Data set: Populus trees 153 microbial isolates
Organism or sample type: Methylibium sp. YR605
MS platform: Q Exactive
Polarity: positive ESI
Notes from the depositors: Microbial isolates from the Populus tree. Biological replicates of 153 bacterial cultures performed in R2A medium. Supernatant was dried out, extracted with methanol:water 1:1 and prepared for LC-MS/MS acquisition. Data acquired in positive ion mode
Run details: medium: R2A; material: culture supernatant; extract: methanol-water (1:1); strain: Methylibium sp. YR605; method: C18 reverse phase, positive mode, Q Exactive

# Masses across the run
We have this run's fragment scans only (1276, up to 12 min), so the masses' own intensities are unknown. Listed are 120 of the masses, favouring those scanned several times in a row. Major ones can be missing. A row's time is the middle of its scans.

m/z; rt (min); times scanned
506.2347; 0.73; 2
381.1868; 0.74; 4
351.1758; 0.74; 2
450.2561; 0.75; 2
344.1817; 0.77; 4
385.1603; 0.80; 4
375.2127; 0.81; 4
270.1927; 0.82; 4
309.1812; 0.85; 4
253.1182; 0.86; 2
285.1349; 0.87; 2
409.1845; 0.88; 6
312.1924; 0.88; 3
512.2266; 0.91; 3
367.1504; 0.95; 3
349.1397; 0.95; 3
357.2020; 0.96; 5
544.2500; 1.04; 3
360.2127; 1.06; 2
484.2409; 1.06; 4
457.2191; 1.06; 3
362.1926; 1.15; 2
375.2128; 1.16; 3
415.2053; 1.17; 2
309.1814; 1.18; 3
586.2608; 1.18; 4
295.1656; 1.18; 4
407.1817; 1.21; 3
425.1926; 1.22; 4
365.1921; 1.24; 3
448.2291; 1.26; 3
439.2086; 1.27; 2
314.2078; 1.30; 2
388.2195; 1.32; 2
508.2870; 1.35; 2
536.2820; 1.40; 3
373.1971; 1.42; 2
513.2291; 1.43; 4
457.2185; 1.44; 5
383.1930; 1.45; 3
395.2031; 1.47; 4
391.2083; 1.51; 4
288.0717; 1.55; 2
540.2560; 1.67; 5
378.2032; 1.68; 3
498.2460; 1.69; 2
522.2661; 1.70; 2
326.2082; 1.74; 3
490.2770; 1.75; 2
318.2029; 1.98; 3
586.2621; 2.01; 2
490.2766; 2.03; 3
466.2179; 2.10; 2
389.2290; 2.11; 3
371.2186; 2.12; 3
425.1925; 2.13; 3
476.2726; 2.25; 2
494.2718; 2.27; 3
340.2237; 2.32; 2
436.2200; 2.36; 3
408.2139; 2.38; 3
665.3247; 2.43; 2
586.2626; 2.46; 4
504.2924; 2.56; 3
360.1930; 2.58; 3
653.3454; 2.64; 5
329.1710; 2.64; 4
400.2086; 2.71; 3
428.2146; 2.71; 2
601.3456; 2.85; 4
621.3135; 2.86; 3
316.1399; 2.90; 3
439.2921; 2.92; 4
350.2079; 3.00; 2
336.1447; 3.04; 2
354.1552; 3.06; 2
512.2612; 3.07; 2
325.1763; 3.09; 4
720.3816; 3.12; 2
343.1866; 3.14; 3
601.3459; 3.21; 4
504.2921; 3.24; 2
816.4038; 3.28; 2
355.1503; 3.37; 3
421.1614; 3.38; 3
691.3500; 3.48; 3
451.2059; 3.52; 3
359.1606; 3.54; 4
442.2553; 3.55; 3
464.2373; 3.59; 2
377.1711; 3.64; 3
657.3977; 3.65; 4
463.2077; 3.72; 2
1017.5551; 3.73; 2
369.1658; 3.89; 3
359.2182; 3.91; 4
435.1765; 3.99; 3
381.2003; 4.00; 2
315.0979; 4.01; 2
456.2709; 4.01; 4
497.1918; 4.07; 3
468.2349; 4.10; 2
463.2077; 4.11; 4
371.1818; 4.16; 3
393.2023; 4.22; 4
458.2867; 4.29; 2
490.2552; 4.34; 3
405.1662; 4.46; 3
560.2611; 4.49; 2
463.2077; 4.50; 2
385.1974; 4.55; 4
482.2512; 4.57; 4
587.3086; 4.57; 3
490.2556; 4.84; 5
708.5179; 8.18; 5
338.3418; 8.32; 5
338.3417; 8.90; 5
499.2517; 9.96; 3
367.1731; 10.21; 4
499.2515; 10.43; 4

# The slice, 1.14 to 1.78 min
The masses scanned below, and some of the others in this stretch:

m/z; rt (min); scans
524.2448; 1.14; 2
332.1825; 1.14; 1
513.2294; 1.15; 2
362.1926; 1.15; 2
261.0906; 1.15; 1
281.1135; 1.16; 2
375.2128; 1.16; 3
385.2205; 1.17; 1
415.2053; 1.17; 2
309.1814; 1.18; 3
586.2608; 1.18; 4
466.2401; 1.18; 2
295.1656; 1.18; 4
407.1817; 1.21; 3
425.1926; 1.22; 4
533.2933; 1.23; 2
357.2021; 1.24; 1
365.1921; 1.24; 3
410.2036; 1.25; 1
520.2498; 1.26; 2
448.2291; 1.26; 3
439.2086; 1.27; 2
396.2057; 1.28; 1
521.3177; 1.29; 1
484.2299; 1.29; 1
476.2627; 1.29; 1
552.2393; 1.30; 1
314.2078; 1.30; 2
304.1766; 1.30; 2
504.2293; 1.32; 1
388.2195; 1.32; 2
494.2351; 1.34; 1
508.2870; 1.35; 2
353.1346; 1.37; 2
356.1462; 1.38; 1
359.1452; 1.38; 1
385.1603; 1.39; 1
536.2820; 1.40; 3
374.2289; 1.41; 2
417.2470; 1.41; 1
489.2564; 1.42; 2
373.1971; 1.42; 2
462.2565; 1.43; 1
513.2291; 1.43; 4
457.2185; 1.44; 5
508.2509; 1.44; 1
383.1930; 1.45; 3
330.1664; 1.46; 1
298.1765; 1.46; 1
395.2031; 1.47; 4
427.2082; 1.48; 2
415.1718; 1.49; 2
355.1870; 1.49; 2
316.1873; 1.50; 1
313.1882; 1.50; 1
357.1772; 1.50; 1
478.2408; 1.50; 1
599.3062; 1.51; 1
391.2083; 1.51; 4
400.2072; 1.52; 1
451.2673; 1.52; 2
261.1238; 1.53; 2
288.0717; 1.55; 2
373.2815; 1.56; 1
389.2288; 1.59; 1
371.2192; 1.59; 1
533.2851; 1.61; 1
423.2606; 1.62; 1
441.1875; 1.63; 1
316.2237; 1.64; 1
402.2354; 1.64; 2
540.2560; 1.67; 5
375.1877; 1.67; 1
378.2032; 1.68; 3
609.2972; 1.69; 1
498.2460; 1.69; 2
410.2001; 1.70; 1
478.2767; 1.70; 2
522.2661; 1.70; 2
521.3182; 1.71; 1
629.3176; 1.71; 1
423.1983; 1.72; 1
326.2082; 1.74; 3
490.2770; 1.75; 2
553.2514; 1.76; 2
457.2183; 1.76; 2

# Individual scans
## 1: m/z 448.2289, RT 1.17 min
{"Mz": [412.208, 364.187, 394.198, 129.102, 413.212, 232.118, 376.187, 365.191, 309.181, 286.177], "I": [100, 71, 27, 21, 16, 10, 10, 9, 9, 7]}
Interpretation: C19H34N3O9+; most likely C19H33N3O9 as [M+H]+. No structure assigned. Likely class: Carboxylic acids and derivatives.
Fragment ions: 412.208 C19H30N3O7+ loss of 2 H2O; 394.198 C19H28N3O6+ loss of 3 H2O; 376.187 C19H26N3O5+; 364.187 C18H26N3O5+; 309.181 C16H25N2O4+; 286.177 C13H24N3O4+; 232.118 C10H18NO5+

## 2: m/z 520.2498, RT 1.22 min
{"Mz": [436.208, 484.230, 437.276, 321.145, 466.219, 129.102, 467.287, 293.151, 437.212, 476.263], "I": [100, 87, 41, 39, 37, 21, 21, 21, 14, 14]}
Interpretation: Mass differences fit 2 H2O to 484.230, 3 H2O to 466.219.

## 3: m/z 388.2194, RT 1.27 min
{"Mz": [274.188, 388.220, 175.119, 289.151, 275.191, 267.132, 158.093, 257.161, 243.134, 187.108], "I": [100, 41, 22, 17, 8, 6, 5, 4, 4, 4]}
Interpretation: C16H30N5O6+; most likely C16H29N5O6 as [M+H]+. No structure assigned.
Fragment ions: 388.220 C16H30N5O6+ precursor; 289.151 C11H21N4O5+ loss of C5H9NO; 274.188 C11H24N5O3+; 257.161 C11H21N4O3+; 243.134 C11H19N2O4+; 187.108 C8H15N2O3+; 175.119 C6H15N4O2+; 158.093 C6H12N3O2+

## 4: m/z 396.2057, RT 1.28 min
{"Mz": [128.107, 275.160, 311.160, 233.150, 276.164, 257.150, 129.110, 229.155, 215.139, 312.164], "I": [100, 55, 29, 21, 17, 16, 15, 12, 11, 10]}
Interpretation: Fragments with one fitting formula: 128.107 C7H14NO+.

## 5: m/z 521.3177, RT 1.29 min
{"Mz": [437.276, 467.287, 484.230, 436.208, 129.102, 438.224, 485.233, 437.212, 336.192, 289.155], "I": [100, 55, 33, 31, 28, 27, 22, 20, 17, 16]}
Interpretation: Mass differences fit 3 H2O to 467.287.

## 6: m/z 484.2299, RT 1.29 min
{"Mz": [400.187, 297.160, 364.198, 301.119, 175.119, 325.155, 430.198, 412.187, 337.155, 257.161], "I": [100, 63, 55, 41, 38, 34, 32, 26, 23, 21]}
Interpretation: Mass differences fit 3 H2O to 430.198.

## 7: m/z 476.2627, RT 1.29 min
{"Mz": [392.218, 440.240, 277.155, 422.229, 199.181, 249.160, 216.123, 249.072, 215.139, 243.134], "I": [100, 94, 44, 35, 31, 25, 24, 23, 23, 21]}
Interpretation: Not annotated.

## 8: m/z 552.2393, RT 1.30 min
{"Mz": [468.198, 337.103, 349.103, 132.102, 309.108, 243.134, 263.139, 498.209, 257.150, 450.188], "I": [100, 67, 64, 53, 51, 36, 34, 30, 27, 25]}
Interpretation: C22H38N3O13+; most likely C22H37N3O13 as [M+H]+. No structure assigned. A better scan would help confirm this.
Fragment ions: 498.209 C22H32N3O10+ loss of 3 H2O; 468.198 C21H30N3O9+; 450.188 C21H28N3O8+; 263.139 C14H19N2O3+; 257.150 C12H21N2O4+; 243.134 C11H19N2O4+; 132.102 C6H14NO2+

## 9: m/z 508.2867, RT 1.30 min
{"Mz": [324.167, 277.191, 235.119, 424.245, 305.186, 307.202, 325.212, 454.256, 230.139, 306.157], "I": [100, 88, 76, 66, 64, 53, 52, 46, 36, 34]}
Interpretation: C23H38N7O6+; most likely C23H37N7O6 as [M+H]+. No structure assigned. A better scan would help confirm this.
Fragment ions: 454.256 C23H32N7O3+ loss of 3 H2O; 325.212 C17H29N2O4+; 324.167 C14H22N5O4+; 307.202 C17H27N2O3+; 306.157 C14H20N5O3+; 305.186 C17H25N2O3+; 277.191 C16H25N2O2+; 235.119 C11H15N4O2+; 230.139 C11H20NO4+
Ranked candidates for C23H37N7O6 [M+H]+: CC(C)CC(NC(=O)C(C)N)C(=O)N1CCCC1C(=O)NC(Cc1c[nH]cn1)C(=O)NC(C)C(=O)O 0.13; none of these 0.87

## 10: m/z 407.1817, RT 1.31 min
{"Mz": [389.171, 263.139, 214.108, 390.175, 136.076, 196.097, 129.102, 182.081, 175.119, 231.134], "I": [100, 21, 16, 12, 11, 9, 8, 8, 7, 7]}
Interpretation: C20H27N2O7+; most likely C20H26N2O7 as [M+H]+. No structure assigned.
Fragment ions: 389.171 C20H25N2O6+ loss of H2O; 263.139 C14H19N2O3+; 231.134 C10H19N2O4+; 214.108 C10H16NO4+; 196.097 C10H14NO3+; 182.081 C9H12NO3+; 136.076 C8H10NO+

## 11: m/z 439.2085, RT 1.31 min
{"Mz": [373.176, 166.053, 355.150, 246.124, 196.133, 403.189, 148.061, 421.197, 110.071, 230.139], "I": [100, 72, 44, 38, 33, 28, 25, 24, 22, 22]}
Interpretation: Mass differences fit H2O to 421.197, 2 H2O to 403.189. Fragments with one fitting formula: 148.061 C5H10NO4+, 110.071 C5H8N3+. Commonly read as 110.071 (histidine immonium), though other structures fit.

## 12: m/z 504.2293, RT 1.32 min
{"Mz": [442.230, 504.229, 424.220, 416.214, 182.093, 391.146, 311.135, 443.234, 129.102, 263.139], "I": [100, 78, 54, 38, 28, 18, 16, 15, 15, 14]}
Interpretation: No annotation.

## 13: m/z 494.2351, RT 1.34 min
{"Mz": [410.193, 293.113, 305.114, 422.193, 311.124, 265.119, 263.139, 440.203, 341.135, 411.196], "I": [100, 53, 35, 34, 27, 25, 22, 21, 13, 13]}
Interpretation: C20H36N3O11+; most likely C20H35N3O11 as [M+H]+. No structure assigned.
Fragment ions: 440.203 C20H30N3O8+ loss of 3 H2O; 422.193 C20H28N3O7+; 410.193 C19H28N3O7+; 265.119 C13H17N2O4+; 263.139 C14H19N2O3+
Ranked candidates for C20H35N3O11 [M+H]+: CC(C)C(NC(=O)C(CC(=O)O)NC(=O)C(NCC(=O)C(O)C(O)C(O)CO)C(C)C)C(=O)O (in silico) 0.13; none of these 0.87

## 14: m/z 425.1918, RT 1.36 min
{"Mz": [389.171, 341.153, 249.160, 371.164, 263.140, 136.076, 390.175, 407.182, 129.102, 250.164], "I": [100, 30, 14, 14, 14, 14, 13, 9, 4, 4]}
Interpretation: C20H29N2O8+; most likely C20H28N2O8 as [M+H]+. No structure assigned. Likely class: Carboxylic acids and derivatives. A better scan would help confirm this.
Fragment ions: 407.182 C20H27N2O7+ loss of H2O; 389.171 C20H25N2O6+ loss of 2 H2O; 263.140 C14H19N2O3+; 249.160 C14H21N2O2+; 136.076 C8H10NO+
Ranked candidates for C20H28N2O8 [M+H]+: O=C(O)C(Cc1ccccc1)NC(=O)C1CCCN1CC(=O)C(O)C(O)C(O)CO (in silico) 0.06; O=C(O)C(Cc1ccccc1)NC(=O)C1CCCN1CC1(O)OC(CO)C(O)C1O (in silico) 0.06; none of these 0.88

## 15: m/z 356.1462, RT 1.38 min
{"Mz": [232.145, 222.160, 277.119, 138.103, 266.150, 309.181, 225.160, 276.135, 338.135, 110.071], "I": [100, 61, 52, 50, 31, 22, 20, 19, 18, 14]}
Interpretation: Ranked ion formulas (unconfirmed): C15H22N3O7+, score 0.76. Top candidate: [M+H]+ of C15H21N3O7. Under C15H22N3O7+: assigned product ions: 338.135 C15H20N3O6+, 277.119 C14H17N2O4+, 276.135 C14H18N3O3+, 266.150 C13H20N3O3+, 232.145 C13H18N3O+, 225.160 C12H21N2O2+, 222.160 C12H20N3O+, 138.103 C7H12N3+, 110.071 C5H8N3+. Mass differences fit H2O to 338.135.

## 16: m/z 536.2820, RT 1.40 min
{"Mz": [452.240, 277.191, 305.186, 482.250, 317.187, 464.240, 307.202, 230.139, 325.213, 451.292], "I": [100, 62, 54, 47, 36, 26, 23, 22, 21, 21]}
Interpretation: Mass differences fit 3 H2O to 482.250.

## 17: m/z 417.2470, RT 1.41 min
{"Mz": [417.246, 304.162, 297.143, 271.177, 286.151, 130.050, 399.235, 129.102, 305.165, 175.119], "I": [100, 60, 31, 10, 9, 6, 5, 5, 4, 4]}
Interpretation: Ion formula probably C17H33N6O6+. A better scan would help confirm this.
Fragment ions: 417.246 C17H33N6O6+ precursor; 399.235 C17H31N6O5+ loss of H2O; 304.162 C11H22N5O5+; 297.143 C12H19N5O4+•; 286.151 C11H20N5O4+; 271.177 C12H23N4O3+; 175.119 C6H15N4O2+; 130.050 C5H8NO3+

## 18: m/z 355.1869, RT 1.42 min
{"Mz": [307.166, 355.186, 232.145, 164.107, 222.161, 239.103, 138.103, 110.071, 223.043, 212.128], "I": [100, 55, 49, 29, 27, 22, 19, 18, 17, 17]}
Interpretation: Ion formula probably C17H27N2O6+. A better scan would help confirm this.
Fragment ions: 355.186 C17H27N2O6+ precursor; 307.166 C16H23N2O4+ loss of CH4O2; 239.103 C11H15N2O4+; 212.128 C11H18NO3+; 164.107 C10H14NO+

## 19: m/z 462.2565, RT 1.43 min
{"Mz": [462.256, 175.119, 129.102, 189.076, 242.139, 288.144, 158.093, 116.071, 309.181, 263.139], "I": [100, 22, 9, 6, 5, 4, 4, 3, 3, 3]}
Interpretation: Ion formula probably C19H36N5O8+. This ion alone may not settle the call.
Fragment ions: 462.256 C19H36N5O8+ precursor; 309.181 C16H25N2O4+; 288.144 C13H22NO6+; 242.139 C12H20NO4+; 189.076 C8H13O5+; 175.119 C6H15N4O2+; 158.093 C6H12N3O2+; 116.071 C5H10NO2+

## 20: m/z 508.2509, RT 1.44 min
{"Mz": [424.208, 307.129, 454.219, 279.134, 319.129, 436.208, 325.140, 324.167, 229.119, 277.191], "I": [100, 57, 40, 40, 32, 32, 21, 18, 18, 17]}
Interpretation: Mass differences fit 3 H2O to 454.219.

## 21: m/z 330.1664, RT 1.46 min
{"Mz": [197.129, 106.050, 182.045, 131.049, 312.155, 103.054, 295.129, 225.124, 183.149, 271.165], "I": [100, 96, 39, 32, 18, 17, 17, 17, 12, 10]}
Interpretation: C14H24N3O6+; most likely C14H23N3O6 as [M+H]+. No structure assigned.
Fragment ions: 312.155 C14H22N3O5+ loss of H2O; 295.129 C14H19N2O5+ loss of H2O + NH3; 271.165 C13H23N2O4+ loss of CHNO2; 225.124 C11H17N2O3+; 197.129 C10H17N2O2+; 183.149 C10H19N2O+; 182.045 C8H8NO4+; 131.049 C9H7O+; 106.050 C3H8NO3+; 103.054 C8H7+

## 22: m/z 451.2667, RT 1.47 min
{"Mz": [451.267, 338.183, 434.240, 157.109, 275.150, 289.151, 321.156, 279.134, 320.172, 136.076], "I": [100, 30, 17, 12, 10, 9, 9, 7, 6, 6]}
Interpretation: [M+H]+ of C21H34N6O5; a weak lead is Arg-Tyr-Ile, CCC(C)C(NC(=O)C(Cc1ccc(O)cc1)NC(=O)C(N)CCCN=C(N)N)C(=O)O or something close to it. Likely class: Polypeptides.
Fragment ions: 451.267 C21H35N6O5+ precursor; 434.240 C21H32N5O5+ loss of NH3; 338.183 C15H24N5O4+; 321.156 C15H21N4O4+; 320.172 C15H22N5O3+; 289.151 C11H21N4O5+; 279.134 C14H19N2O4+; 275.150 C14H19N4O2+; 157.109 C6H13N4O+; 136.076 C8H10NO+
Ranked candidates for C21H34N6O5 [M+H]+: Arg-Tyr-Ile, CCC(C)C(NC(=O)C(Cc1ccc(O)cc1)NC(=O)C(N)CCCN=C(N)N)C(=O)O 0.05; Arg-Tyr-Leu, CC(C)CC(NC(=O)C(Cc1ccc(O)cc1)NC(=O)C(N)CCCN=C(N)N)C(=O)O 0.05; none of these 0.90

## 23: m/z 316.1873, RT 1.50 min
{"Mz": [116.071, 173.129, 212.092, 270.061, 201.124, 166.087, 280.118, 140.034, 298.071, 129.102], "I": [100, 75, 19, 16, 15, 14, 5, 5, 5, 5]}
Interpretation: [M+H]+ of C14H25N3O5; a weak lead is Leu-Ser-Pro, CC(C)CC(N)C(=O)NC(CO)C(=O)N1CCCC1C(=O)O or something close to it. Likely class: Carboxylic acids and derivatives.
Fragment ions: 212.092 C10H14NO4+; 201.124 C9H17N2O3+; 173.129 C8H17N2O2+; 166.087 C9H12NO2+; 140.034 C6H6NO3+; 116.071 C5H10NO2+

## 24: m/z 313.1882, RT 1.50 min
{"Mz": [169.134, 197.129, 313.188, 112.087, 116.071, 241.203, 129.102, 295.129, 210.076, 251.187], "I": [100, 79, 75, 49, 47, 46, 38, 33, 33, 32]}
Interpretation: Ranked ion formulas (unconfirmed): C14H25N4O4+, score 0.43. Fragments with one fitting formula: 169.134 C9H17N2O+, 116.071 C5H10NO2+, 112.087 C5H10N3+.

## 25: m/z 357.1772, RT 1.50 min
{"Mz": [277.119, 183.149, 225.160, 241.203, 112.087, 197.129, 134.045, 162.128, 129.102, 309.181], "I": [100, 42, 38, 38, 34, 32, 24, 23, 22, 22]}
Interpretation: Ranked ion formulas (unconfirmed): C15H25N4O6+, score 0.50. Top candidate: [M+H]+ of C15H24N4O6. Under C15H25N4O6+: assigned product ions: 277.119 C14H17N2O4+, 241.203 C12H25N4O+, 225.160 C12H21N2O2+, 197.129 C10H17N2O2+, 183.149 C10H19N2O+, 162.128 C11H16N+, 134.045 C4H8NO4+, 112.087 C5H10N3+.

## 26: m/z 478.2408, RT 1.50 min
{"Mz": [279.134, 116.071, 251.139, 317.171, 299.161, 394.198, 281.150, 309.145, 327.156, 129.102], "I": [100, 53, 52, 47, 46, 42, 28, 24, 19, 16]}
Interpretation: Fragments with one fitting formula: 116.071 C5H10NO2+.

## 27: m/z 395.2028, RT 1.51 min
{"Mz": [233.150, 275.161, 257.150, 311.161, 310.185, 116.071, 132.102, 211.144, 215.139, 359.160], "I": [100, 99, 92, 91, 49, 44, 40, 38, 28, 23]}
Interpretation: Ion formula probably C16H31N2O9+.
Fragment ions: 311.161 C15H23N2O5+; 275.161 C12H23N2O5+; 257.150 C12H21N2O4+; 233.150 C10H21N2O4+; 215.139 C10H19N2O3+; 211.144 C11H19N2O2+; 132.102 C6H14NO2+; 116.071 C5H10NO2+

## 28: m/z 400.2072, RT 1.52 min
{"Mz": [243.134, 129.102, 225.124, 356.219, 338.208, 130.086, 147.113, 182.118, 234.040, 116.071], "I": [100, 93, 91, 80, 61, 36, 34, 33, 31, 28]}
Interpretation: Mass differences fit CO2 to 356.219. Fragments with one fitting formula: 147.113 C6H15N2O2+, 130.086 C6H12NO2+, 116.071 C5H10NO2+.

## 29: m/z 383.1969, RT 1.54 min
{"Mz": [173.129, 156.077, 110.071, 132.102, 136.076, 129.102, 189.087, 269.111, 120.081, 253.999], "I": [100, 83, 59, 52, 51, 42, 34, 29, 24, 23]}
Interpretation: Fragments with one fitting formula: 173.129 C8H17N2O2+, 156.077 C6H10N3O2+, 136.076 C8H10NO+, 132.102 C6H14NO2+, 110.071 C5H8N3+. Commonly read as 136.076 (tyrosine immonium), 110.071 (histidine immonium), though other structures fit.

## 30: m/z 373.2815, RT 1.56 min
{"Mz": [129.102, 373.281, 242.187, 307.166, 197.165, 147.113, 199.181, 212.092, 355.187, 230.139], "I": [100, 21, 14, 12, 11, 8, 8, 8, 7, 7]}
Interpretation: [M+H]+ of C18H36N4O4; a weak lead is Leu-Lys-Leu, CC(C)CC(N)C(=O)NC(CCCCN)C(=O)NC(CC(C)C)C(=O)O or something close to it.
Fragment ions: 373.281 C18H37N4O4+ precursor; 242.187 C12H24N3O2+; 230.139 C11H20NO4+; 199.181 C11H23N2O+; 197.165 C11H21N2O+; 147.113 C6H15N2O2+

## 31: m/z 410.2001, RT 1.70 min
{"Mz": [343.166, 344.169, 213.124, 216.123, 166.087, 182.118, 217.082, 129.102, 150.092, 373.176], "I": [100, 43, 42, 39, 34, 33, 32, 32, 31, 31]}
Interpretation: Ion formula probably C16H29N5NaO6+. This ion alone may not settle the call.
Fragment ions: 217.082 C8H13N2O5+; 216.123 C10H18NO4+; 213.124 C10H17N2O3+; 182.118 C10H16NO2+; 166.087 C9H12NO2+; 150.092 C9H12NO+

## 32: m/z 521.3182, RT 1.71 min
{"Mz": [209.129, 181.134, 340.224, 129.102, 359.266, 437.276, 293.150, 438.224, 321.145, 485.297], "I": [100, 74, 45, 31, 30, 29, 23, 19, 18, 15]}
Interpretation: Ion formula probably C23H45N4O9+. A better scan would help confirm this.
Fragment ions: 485.297 C23H41N4O7+ loss of 2 H2O; 359.266 C17H35N4O4+; 340.224 C17H30N3O4+; 209.129 C11H17N2O2+; 181.134 C10H17N2O+

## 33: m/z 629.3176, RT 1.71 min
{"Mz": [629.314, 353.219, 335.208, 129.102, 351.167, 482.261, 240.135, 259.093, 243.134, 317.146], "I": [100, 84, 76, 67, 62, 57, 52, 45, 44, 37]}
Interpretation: C27H45N6O11+; most likely C27H44N6O11 as [M+H]+. No structure assigned.
Fragment ions: 629.314 C27H45N6O11+ precursor; 351.167 C16H23N4O5+; 335.208 C17H27N4O3+; 317.146 C12H21N4O6+; 259.093 C10H15N2O6+; 243.134 C11H19N2O4+; 240.135 C11H18N3O3+

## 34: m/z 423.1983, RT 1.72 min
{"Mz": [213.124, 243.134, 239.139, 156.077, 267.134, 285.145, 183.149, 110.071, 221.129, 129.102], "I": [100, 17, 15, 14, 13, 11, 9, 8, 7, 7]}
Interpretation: Ranked ion formulas (unconfirmed): C18H27N6O6+, score 0.19. Mass differences fit C6H12O6 to 243.134. Fragments with one fitting formula: 156.077 C6H10N3O2+, 110.071 C5H8N3+.

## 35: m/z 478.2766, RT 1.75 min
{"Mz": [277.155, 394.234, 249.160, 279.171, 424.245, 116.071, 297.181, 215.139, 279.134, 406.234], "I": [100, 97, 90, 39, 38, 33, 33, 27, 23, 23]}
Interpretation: C21H40N3O9+; most likely C21H39N3O9 as [M+H]+. No structure assigned.
Fragment ions: 424.245 C21H34N3O6+ loss of 3 H2O; 406.234 C21H32N3O5+; 394.234 C20H32N3O5+; 297.181 C15H25N2O4+; 249.160 C14H21N2O2+; 215.139 C10H19N2O3+; 116.071 C5H10NO2+
Ranked candidates for C21H39N3O9 [M+H]+: CC(C)C(NC(=O)C(NC(=O)C(NCC(=O)C(O)C(O)C(O)CO)C(C)C)C(C)C)C(=O)O (in silico) 0.12; none of these 0.88

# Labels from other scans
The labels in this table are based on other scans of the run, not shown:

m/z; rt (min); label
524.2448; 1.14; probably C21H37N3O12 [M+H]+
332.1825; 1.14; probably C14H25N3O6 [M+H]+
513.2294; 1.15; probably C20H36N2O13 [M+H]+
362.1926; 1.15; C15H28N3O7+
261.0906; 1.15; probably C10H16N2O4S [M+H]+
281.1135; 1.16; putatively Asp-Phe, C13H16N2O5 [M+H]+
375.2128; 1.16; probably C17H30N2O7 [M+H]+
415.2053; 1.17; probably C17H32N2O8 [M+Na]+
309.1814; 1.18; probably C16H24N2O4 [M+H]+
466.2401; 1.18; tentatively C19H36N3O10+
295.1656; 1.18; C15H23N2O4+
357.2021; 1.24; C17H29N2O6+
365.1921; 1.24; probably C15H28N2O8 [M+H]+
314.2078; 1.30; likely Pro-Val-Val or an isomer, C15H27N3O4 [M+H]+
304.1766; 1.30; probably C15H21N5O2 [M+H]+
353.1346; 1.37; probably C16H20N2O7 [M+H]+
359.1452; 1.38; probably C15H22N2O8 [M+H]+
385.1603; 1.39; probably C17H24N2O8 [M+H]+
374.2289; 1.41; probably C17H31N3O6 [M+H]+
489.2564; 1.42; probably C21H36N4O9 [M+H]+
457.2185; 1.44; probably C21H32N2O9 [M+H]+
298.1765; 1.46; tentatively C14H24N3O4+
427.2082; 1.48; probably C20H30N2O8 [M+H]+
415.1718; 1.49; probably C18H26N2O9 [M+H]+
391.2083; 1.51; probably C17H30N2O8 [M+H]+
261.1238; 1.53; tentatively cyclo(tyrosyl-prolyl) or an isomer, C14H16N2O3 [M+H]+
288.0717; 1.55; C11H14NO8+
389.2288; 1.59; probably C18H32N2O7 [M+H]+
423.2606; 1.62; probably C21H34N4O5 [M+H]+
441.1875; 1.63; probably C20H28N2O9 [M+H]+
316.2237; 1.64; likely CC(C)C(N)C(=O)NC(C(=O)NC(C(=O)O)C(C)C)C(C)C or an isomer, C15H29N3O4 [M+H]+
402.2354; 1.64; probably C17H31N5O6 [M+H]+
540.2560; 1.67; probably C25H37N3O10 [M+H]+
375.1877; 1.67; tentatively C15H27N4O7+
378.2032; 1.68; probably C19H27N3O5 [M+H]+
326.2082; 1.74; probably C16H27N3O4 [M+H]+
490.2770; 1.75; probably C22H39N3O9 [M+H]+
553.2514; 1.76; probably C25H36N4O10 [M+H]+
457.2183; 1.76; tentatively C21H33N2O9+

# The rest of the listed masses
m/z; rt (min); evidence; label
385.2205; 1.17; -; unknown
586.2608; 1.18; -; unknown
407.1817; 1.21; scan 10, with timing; probably [M+H-H2O]+ of the molecule that gives 425.1926 (C20H28N2O8)
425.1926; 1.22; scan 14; probably C20H28N2O8 [M+H]+
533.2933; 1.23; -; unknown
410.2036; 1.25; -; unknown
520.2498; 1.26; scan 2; unknown
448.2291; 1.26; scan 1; probably C19H33N3O9 [M+H]+
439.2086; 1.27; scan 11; unknown
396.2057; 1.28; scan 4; unknown
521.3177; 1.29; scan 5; unknown
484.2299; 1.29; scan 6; unknown
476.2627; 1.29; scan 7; unknown
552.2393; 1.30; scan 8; probably C22H37N3O13 [M+H]+
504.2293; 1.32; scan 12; unknown
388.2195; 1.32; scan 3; probably C16H29N5O6 [M+H]+
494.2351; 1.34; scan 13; probably C20H35N3O11 [M+H]+
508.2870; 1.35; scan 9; probably C23H37N7O6 [M+H]+
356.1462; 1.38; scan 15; unknown
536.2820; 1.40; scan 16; unknown
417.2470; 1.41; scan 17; tentatively C17H33N6O6+
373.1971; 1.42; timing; probably [M+H-H2O]+ of the molecule that gives 391.2083 (C17H30N2O8)
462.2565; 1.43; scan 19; tentatively C19H36N5O8+
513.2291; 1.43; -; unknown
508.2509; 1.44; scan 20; unknown
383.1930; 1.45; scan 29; unknown
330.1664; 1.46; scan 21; probably C14H23N3O6 [M+H]+
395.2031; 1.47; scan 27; tentatively C16H31N2O9+
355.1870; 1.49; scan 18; tentatively C17H27N2O6+
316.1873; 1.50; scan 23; tentatively Leu-Ser-Pro or an isomer, C14H25N3O5 [M+H]+
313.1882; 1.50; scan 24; unknown
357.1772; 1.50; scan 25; unknown
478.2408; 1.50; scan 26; unknown
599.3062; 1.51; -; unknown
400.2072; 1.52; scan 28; unknown
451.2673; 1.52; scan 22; tentatively Arg-Tyr-Ile or an isomer, C21H34N6O5 [M+H]+
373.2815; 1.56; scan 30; tentatively Leu-Lys-Leu or an isomer, C18H36N4O4 [M+H]+
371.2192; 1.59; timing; probably [M+H-H2O]+ of the molecule that gives 389.2288 (C18H32N2O7)
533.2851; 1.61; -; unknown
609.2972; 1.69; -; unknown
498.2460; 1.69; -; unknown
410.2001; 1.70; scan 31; tentatively C16H29N5NaO6+
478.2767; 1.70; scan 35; probably C21H39N3O9 [M+H]+
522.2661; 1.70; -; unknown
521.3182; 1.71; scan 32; tentatively C23H45N4O9+
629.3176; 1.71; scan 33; probably C27H44N6O11 [M+H]+
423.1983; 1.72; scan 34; unknown

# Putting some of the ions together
- At 1.22 min, 2 masses probably come from one molecule, C20H28N2O8: 425.1926 [M+H]+ and 407.1817 [M+H-H2O]+.
- At 1.51 min, 2 masses probably come from one molecule, C17H30N2O8: 391.2083 [M+H]+ and 373.1971 [M+H-H2O]+.
- At 1.59 min, 2 masses probably come from one molecule, C18H32N2O7: 389.2288 [M+H]+ and 371.2192 [M+H-H2O]+.